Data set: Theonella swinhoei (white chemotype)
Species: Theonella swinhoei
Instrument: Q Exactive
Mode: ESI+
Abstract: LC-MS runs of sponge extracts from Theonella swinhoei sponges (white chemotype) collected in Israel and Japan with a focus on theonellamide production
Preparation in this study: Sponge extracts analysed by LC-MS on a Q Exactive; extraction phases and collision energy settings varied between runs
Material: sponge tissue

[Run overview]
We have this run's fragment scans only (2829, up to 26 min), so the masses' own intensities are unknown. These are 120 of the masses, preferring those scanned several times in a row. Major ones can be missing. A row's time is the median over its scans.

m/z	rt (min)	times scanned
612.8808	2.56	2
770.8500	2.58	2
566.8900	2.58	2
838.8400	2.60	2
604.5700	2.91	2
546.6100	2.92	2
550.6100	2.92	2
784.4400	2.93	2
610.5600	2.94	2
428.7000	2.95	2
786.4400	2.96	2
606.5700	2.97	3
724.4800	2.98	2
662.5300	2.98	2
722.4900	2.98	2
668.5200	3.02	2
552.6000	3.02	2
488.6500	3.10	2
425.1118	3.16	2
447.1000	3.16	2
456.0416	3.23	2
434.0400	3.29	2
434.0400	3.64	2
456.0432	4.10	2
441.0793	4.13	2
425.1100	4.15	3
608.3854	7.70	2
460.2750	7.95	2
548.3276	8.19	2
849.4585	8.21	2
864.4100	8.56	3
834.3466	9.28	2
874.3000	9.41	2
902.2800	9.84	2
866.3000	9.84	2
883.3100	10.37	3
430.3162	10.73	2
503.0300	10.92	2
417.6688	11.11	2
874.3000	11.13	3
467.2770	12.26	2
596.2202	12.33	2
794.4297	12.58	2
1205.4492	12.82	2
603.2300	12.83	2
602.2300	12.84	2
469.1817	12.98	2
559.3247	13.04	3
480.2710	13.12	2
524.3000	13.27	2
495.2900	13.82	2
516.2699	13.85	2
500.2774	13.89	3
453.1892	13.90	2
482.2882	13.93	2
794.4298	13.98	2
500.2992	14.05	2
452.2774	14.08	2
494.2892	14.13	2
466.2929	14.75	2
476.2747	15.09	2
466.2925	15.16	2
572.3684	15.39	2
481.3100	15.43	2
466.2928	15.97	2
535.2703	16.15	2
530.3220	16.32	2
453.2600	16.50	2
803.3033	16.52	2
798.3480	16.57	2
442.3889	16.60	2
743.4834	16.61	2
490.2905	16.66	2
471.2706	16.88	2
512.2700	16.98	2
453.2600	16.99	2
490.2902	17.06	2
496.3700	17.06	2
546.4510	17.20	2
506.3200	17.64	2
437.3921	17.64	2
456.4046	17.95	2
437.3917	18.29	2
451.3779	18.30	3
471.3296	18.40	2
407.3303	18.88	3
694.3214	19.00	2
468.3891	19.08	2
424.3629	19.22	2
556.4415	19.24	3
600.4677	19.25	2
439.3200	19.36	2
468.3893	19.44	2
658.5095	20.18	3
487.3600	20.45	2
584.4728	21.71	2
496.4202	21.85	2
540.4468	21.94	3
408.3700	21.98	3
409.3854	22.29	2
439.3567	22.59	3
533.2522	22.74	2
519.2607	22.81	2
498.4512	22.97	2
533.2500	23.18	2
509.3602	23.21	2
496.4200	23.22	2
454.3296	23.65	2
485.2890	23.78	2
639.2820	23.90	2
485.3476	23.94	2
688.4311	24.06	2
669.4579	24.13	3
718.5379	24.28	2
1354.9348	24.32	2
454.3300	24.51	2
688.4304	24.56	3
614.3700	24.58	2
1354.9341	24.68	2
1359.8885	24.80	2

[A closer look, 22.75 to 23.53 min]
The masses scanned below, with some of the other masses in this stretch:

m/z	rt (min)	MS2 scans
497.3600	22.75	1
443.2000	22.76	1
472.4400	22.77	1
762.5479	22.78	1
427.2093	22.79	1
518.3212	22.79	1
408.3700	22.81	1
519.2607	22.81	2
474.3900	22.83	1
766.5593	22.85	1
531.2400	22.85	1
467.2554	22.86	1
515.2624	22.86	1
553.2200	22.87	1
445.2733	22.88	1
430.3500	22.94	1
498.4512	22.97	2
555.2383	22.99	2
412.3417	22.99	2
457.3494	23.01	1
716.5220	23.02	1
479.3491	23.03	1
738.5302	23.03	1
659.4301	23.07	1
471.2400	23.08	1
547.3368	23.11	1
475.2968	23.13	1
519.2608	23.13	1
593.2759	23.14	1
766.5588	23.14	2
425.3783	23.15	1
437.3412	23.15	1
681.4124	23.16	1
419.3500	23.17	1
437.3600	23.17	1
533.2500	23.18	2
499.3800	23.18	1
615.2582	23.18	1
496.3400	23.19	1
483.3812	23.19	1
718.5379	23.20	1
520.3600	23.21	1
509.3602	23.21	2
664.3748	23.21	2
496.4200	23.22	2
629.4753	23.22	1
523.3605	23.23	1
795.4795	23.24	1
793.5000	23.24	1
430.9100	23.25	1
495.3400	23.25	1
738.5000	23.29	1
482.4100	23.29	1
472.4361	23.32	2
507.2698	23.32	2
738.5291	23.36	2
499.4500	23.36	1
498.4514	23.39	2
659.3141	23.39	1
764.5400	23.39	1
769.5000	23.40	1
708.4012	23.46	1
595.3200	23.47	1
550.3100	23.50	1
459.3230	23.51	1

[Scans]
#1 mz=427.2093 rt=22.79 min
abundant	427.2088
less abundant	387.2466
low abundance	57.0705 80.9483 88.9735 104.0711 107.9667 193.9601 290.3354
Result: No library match. No confident formula. Small ions: 104.0711 C4H10NO2+, 57.0705 C4H9+.

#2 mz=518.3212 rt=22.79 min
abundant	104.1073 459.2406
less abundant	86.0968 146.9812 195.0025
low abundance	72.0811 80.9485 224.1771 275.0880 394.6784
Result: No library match. No confident formula. Small ions: 104.1073 C5H14NO+, 86.0968 C5H12N+, 72.0811 C4H10N+.

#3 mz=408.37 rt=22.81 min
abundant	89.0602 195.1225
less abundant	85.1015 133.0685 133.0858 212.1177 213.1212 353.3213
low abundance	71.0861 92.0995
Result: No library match. No confident formula. Small ions: 89.0602 C4H9O2+, 85.1015 C6H13+, 71.0861 C5H11+.

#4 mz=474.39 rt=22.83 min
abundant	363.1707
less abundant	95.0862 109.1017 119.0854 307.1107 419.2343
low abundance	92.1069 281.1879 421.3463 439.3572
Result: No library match. No confident formula. Small ions: 119.0854 C9H11+, 109.1017 C8H13+, 95.0862 C7H11+.

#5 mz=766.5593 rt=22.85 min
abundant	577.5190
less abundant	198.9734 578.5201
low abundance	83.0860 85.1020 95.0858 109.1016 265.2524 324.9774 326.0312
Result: PG 34:1, C40H77O10P, [M+NH4]+; phosphatidylglycerol (or its isomer BMP) by its class-specific fragments. Only the total of carbons and double bonds is known.
Fragment ions: 83.0860 = C6H11+ | 85.1020 = C6H13+ | 95.0858 = C7H11+ | 109.1016 = C8H13+ | 265.2524 = C18H33O+ | 577.5190 = C37H69O4+

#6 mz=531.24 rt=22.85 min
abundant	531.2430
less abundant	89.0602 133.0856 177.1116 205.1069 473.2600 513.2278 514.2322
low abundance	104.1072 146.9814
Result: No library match. No confident formula. Small ions: 104.1072 C5H14NO+, 89.0602 C4H9O2+.

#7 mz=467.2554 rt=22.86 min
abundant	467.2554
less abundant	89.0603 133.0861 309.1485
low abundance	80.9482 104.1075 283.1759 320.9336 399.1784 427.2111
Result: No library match. No confident formula. Small ions: 133.0861 C6H13O3+, 104.1075 C5H14NO+, 89.0603 C4H9O2+.

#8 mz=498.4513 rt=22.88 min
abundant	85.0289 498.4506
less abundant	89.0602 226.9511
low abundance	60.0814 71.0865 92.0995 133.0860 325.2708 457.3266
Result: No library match. No confident formula. Small ions: 133.0860 C6H13O3+, 89.0602 C4H9O2+, 85.0289 C4H5O2+, 60.0814 C3H10N+.

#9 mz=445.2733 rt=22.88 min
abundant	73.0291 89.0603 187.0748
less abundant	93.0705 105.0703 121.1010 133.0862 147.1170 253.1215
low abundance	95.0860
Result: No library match. No confident formula. Small ions: 147.1170 C11H15+, 133.0862 C6H13O3+, 121.1010 C9H13+, 105.0703 C8H9+, 95.0860 C7H11+, 93.0705 C7H9+, 89.0603 C4H9O2+, 73.0291 C3H5O2+.

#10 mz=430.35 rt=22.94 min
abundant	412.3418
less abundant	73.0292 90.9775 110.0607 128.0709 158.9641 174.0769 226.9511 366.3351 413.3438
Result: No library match. No confident formula. Small ions: 174.0769 C7H12NO4+, 128.0709 C6H10NO2+, 110.0607 C6H8NO+, 73.0292 C3H5O2+.

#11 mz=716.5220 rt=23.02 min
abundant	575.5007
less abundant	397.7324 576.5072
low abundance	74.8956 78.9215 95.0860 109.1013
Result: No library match. No confident formula. Small ions: 109.1013 C8H13+, 95.0860 C7H11+.

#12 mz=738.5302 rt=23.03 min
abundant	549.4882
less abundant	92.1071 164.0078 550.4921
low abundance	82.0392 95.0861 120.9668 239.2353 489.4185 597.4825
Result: [M+NH4]+ of PG 32:1, C38H73O10P (rule-based lipid annotation). Only the total of carbons and double bonds is known.
Fragment ions: 95.0861 = C7H11+ | 549.4882 = C35H65O4+

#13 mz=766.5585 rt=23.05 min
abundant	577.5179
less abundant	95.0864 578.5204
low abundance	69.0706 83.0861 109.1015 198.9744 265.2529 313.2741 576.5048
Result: PG 34:1, C40H77O10P, [M+NH4]+; phosphatidylglycerol (or its isomer BMP) by its class-specific fragments.
Fragment ions: 95.0864 = C7H11+ | 313.2741 = C19H37O3+

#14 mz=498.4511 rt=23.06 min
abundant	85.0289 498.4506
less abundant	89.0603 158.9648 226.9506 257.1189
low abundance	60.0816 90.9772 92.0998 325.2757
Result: [M+H]+ of CAR 23:0, C30H59NO4 (rule-based lipid annotation). The spectrum gives chain length, not branching or attachment site.
Fragment ions: 60.0816 = C3H10N+ | 85.0289 = C4H5O2+ | 325.2757 = C20H37O3+ | 498.4506 = C30H60NO4+ precursor

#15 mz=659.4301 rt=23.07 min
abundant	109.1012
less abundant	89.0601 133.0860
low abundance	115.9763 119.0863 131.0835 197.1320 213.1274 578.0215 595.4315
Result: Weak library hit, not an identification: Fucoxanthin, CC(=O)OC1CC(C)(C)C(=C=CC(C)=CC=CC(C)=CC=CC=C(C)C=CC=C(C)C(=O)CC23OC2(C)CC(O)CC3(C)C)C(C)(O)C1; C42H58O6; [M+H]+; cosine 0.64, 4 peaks. No confident formula. Small ions: 133.0860 C6H13O3+, 119.0863 C9H11+, 109.1012 C8H13+, 89.0601 C4H9O2+.

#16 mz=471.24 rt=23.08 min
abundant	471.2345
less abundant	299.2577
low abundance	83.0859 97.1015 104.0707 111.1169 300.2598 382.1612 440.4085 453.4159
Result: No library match. No confident formula. Small ions: 111.1169 C8H15+, 104.0707 C4H10NO2+, 97.1015 C7H13+, 83.0859 C6H11+.

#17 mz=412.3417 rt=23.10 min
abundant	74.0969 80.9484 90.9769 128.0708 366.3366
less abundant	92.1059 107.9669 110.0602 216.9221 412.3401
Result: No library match. No confident formula. Small ions: 128.0708 C6H10NO2+, 110.0602 C6H8NO+, 74.0969 C4H12N+.

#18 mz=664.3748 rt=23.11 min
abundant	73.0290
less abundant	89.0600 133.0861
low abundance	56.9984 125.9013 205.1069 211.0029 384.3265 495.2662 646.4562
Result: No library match. No confident formula. Small ions: 133.0861 C6H13O3+, 89.0600 C4H9O2+, 73.0290 C3H5O2+.

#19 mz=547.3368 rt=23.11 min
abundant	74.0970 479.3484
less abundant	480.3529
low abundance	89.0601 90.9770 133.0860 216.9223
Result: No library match. No confident formula. Small ions: 133.0860 C6H13O3+, 74.0970 C4H12N+.

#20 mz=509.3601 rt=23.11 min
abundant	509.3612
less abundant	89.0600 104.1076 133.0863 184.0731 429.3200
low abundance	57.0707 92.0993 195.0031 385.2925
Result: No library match. No confident formula. Small ions: 133.0863 C6H13O3+, 104.1076 C5H14NO+, 89.0600 C4H9O2+.

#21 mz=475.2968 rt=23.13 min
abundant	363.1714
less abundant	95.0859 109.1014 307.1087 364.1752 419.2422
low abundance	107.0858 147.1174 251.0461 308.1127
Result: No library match. No confident formula. Small ions: 147.1174 C11H15+, 109.1014 C8H13+, 107.0858 C8H11+, 95.0859 C7H11+.

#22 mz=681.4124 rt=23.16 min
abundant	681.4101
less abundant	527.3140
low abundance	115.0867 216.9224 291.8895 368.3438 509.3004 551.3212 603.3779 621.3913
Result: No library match. No confident formula. Small ions: 115.0867 C5H11N2O+.

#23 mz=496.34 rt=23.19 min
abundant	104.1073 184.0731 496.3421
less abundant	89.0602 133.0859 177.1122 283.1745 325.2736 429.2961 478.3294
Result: Level 3: LPC 16:0 | C24H50NO7P | [M+H]+. The spectrum gives chain length, not branching or attachment site.
Fragment ions: 104.1073 = C5H14NO+ | 184.0731 = C5H15NO4P+ | 325.2736 = C20H37O3+ | 478.3294 = C24H49NO6P+ (H2O lost) | 496.3421 = C24H51NO7P+ precursor

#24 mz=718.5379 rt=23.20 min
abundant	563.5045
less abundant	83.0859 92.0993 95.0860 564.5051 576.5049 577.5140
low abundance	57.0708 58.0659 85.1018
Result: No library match. No confident formula. Small ions: 95.0860 C7H11+, 85.1018 C6H13+, 83.0859 C6H11+, 58.0659 C3H8N+.

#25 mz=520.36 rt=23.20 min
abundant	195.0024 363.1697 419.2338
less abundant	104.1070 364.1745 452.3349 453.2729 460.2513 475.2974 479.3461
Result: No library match. No confident formula. Small ions: 104.1070 C5H14NO+.

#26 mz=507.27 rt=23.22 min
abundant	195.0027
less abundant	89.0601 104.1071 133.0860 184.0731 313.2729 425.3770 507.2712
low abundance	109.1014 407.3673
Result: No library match. No confident formula. Small ions: 133.0860 C6H13O3+, 109.1014 C8H13+, 104.1071 C5H14NO+, 89.0601 C4H9O2+.

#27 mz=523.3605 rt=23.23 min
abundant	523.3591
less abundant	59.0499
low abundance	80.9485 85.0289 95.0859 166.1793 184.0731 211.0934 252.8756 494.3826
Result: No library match. No confident formula. Small ions: 95.0859 C7H11+, 85.0289 C4H5O2+, 59.0499 C3H7O+.

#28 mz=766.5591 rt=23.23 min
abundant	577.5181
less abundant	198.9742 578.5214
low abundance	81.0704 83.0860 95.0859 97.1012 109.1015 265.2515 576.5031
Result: Level 3: PG 34:1 | C40H77O10P | [M+NH4]+.
Fragment ions: 81.0704 = C6H9+ | 95.0859 = C7H11+ | 97.1012 = C7H13+ | 109.1015 = C8H13+

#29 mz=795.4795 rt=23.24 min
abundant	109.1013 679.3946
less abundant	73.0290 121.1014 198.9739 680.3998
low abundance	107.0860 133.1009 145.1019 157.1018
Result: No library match. No confident formula. Small ions: 157.1018 C12H13+, 145.1019 C11H13+, 133.1009 C10H13+, 121.1014 C9H13+, 109.1013 C8H13+, 107.0860 C8H11+, 73.0290 C3H5O2+.

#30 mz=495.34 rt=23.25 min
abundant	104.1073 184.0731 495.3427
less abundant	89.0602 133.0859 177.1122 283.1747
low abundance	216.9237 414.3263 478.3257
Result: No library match. No confident formula. Small ions: 133.0859 C6H13O3+, 104.1073 C5H14NO+, 89.0602 C4H9O2+.

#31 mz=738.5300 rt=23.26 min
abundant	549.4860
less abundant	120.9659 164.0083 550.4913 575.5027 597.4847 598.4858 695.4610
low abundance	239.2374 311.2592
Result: Fragments are those of a phosphatidylglycerol (or its isomer BMP). Mass fits PG 32:1, C38H73O10P, as [M+NH4]+.

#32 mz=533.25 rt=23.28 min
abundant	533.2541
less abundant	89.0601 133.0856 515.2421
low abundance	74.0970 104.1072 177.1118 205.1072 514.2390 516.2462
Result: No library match. No confident formula. Small ions: 104.1072 C5H14NO+, 89.0601 C4H9O2+, 74.0970 C4H12N+.

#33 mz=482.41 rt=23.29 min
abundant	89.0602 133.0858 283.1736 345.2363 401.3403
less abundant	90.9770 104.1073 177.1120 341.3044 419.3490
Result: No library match. No confident formula. Small ions: 104.1073 C5H14NO+, 89.0602 C4H9O2+.

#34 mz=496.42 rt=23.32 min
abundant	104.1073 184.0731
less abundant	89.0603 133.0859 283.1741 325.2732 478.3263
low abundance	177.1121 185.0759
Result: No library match. No confident formula. Small ions: 133.0859 C6H13O3+, 104.1073 C5H14NO+, 89.0603 C4H9O2+.

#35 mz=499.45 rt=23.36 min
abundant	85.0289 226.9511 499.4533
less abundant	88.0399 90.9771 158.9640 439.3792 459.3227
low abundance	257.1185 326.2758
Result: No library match. No confident formula. Small ions: 88.0399 C3H6NO2+, 85.0289 C4H5O2+.

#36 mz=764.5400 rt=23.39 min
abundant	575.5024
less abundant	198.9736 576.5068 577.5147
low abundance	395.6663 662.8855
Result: Lipid: PG 34:2 (C40H75O10P, [M+NH4]+). Sum composition; the individual chains are not resolved.

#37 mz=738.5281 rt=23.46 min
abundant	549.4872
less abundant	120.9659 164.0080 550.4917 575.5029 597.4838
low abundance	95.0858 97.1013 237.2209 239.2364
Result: [M+NH4]+ of PG 32:1, C38H73O10P (rule-based lipid annotation). Sum composition; the individual chains are not resolved.
Fragment ions: 95.0858 = C7H11+ | 97.1013 = C7H13+ | 549.4872 = C35H65O4+ | 575.5029 = C37H67O4+

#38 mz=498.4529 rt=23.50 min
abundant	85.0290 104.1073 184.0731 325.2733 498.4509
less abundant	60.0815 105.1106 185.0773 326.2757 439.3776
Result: acylcarnitine; CAR 23:0; C30H59NO4; [M+H]+. The spectrum gives chain length, not branching or attachment site.
Fragment ions: 60.0815 = C3H10N+ | 85.0290 = C4H5O2+ | 104.1073 = C5H14NO+ | 498.4509 = C30H60NO4+ precursor

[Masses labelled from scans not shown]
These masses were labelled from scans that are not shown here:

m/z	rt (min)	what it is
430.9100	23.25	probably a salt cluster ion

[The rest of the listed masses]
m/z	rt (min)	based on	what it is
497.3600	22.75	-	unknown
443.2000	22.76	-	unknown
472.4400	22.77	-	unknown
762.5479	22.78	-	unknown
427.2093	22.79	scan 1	unknown
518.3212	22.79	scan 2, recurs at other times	unknown (perhaps background, or a peak's tail)
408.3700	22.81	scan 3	unknown
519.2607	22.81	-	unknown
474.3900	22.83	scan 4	unknown
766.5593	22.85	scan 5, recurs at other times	PG 34:1 or its isomer BMP, C40H77O10P [M+NH4]+ (perhaps background, or a peak's tail)
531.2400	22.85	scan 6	unknown
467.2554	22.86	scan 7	unknown
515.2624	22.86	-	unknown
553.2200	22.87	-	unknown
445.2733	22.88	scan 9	unknown
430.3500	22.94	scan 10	unknown
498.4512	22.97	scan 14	CAR 23:0, C30H59NO4 [M+H]+
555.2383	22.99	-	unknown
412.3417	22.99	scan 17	unknown
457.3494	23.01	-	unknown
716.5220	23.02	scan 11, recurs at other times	unknown (perhaps background, or a peak's tail)
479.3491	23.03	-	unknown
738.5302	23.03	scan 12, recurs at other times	PG 32:1 or its isomer BMP, C38H73O10P [M+NH4]+ (perhaps background, or a peak's tail)
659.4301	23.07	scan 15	unknown
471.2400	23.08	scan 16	unknown
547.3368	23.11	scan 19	unknown
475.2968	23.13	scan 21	unknown
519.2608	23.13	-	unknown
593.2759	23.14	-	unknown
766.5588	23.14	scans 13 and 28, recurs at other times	PG 34:1 or its isomer BMP, C40H77O10P [M+NH4]+ (perhaps background, or a peak's tail)
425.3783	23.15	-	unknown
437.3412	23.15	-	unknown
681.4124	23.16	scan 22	unknown
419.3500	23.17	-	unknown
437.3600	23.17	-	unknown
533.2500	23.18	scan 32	unknown
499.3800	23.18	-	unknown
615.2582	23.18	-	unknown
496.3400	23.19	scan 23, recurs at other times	LPC 16:0, C24H50NO7P [M+H]+ (perhaps background, or a peak's tail)
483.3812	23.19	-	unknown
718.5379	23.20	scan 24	unknown
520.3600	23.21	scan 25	unknown
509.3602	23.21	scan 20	unknown
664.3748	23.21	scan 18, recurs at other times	unknown (perhaps background, or a peak's tail)
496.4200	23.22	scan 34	unknown
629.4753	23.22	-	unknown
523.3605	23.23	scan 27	unknown
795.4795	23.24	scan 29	unknown
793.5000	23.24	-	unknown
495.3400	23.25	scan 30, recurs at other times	unknown (perhaps background, or a peak's tail)
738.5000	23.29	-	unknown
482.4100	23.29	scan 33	unknown
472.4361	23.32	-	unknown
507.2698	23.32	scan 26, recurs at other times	unknown (perhaps background, or a peak's tail)
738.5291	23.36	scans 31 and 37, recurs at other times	PG 32:1 or its isomer BMP, C38H73O10P [M+NH4]+ (perhaps background, or a peak's tail)
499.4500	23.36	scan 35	unknown
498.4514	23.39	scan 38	CAR 23:0, C30H59NO4 [M+H]+
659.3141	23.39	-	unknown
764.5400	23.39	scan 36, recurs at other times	PG 34:2 or its isomer BMP, C40H75O10P [M+NH4]+ (perhaps background, or a peak's tail)
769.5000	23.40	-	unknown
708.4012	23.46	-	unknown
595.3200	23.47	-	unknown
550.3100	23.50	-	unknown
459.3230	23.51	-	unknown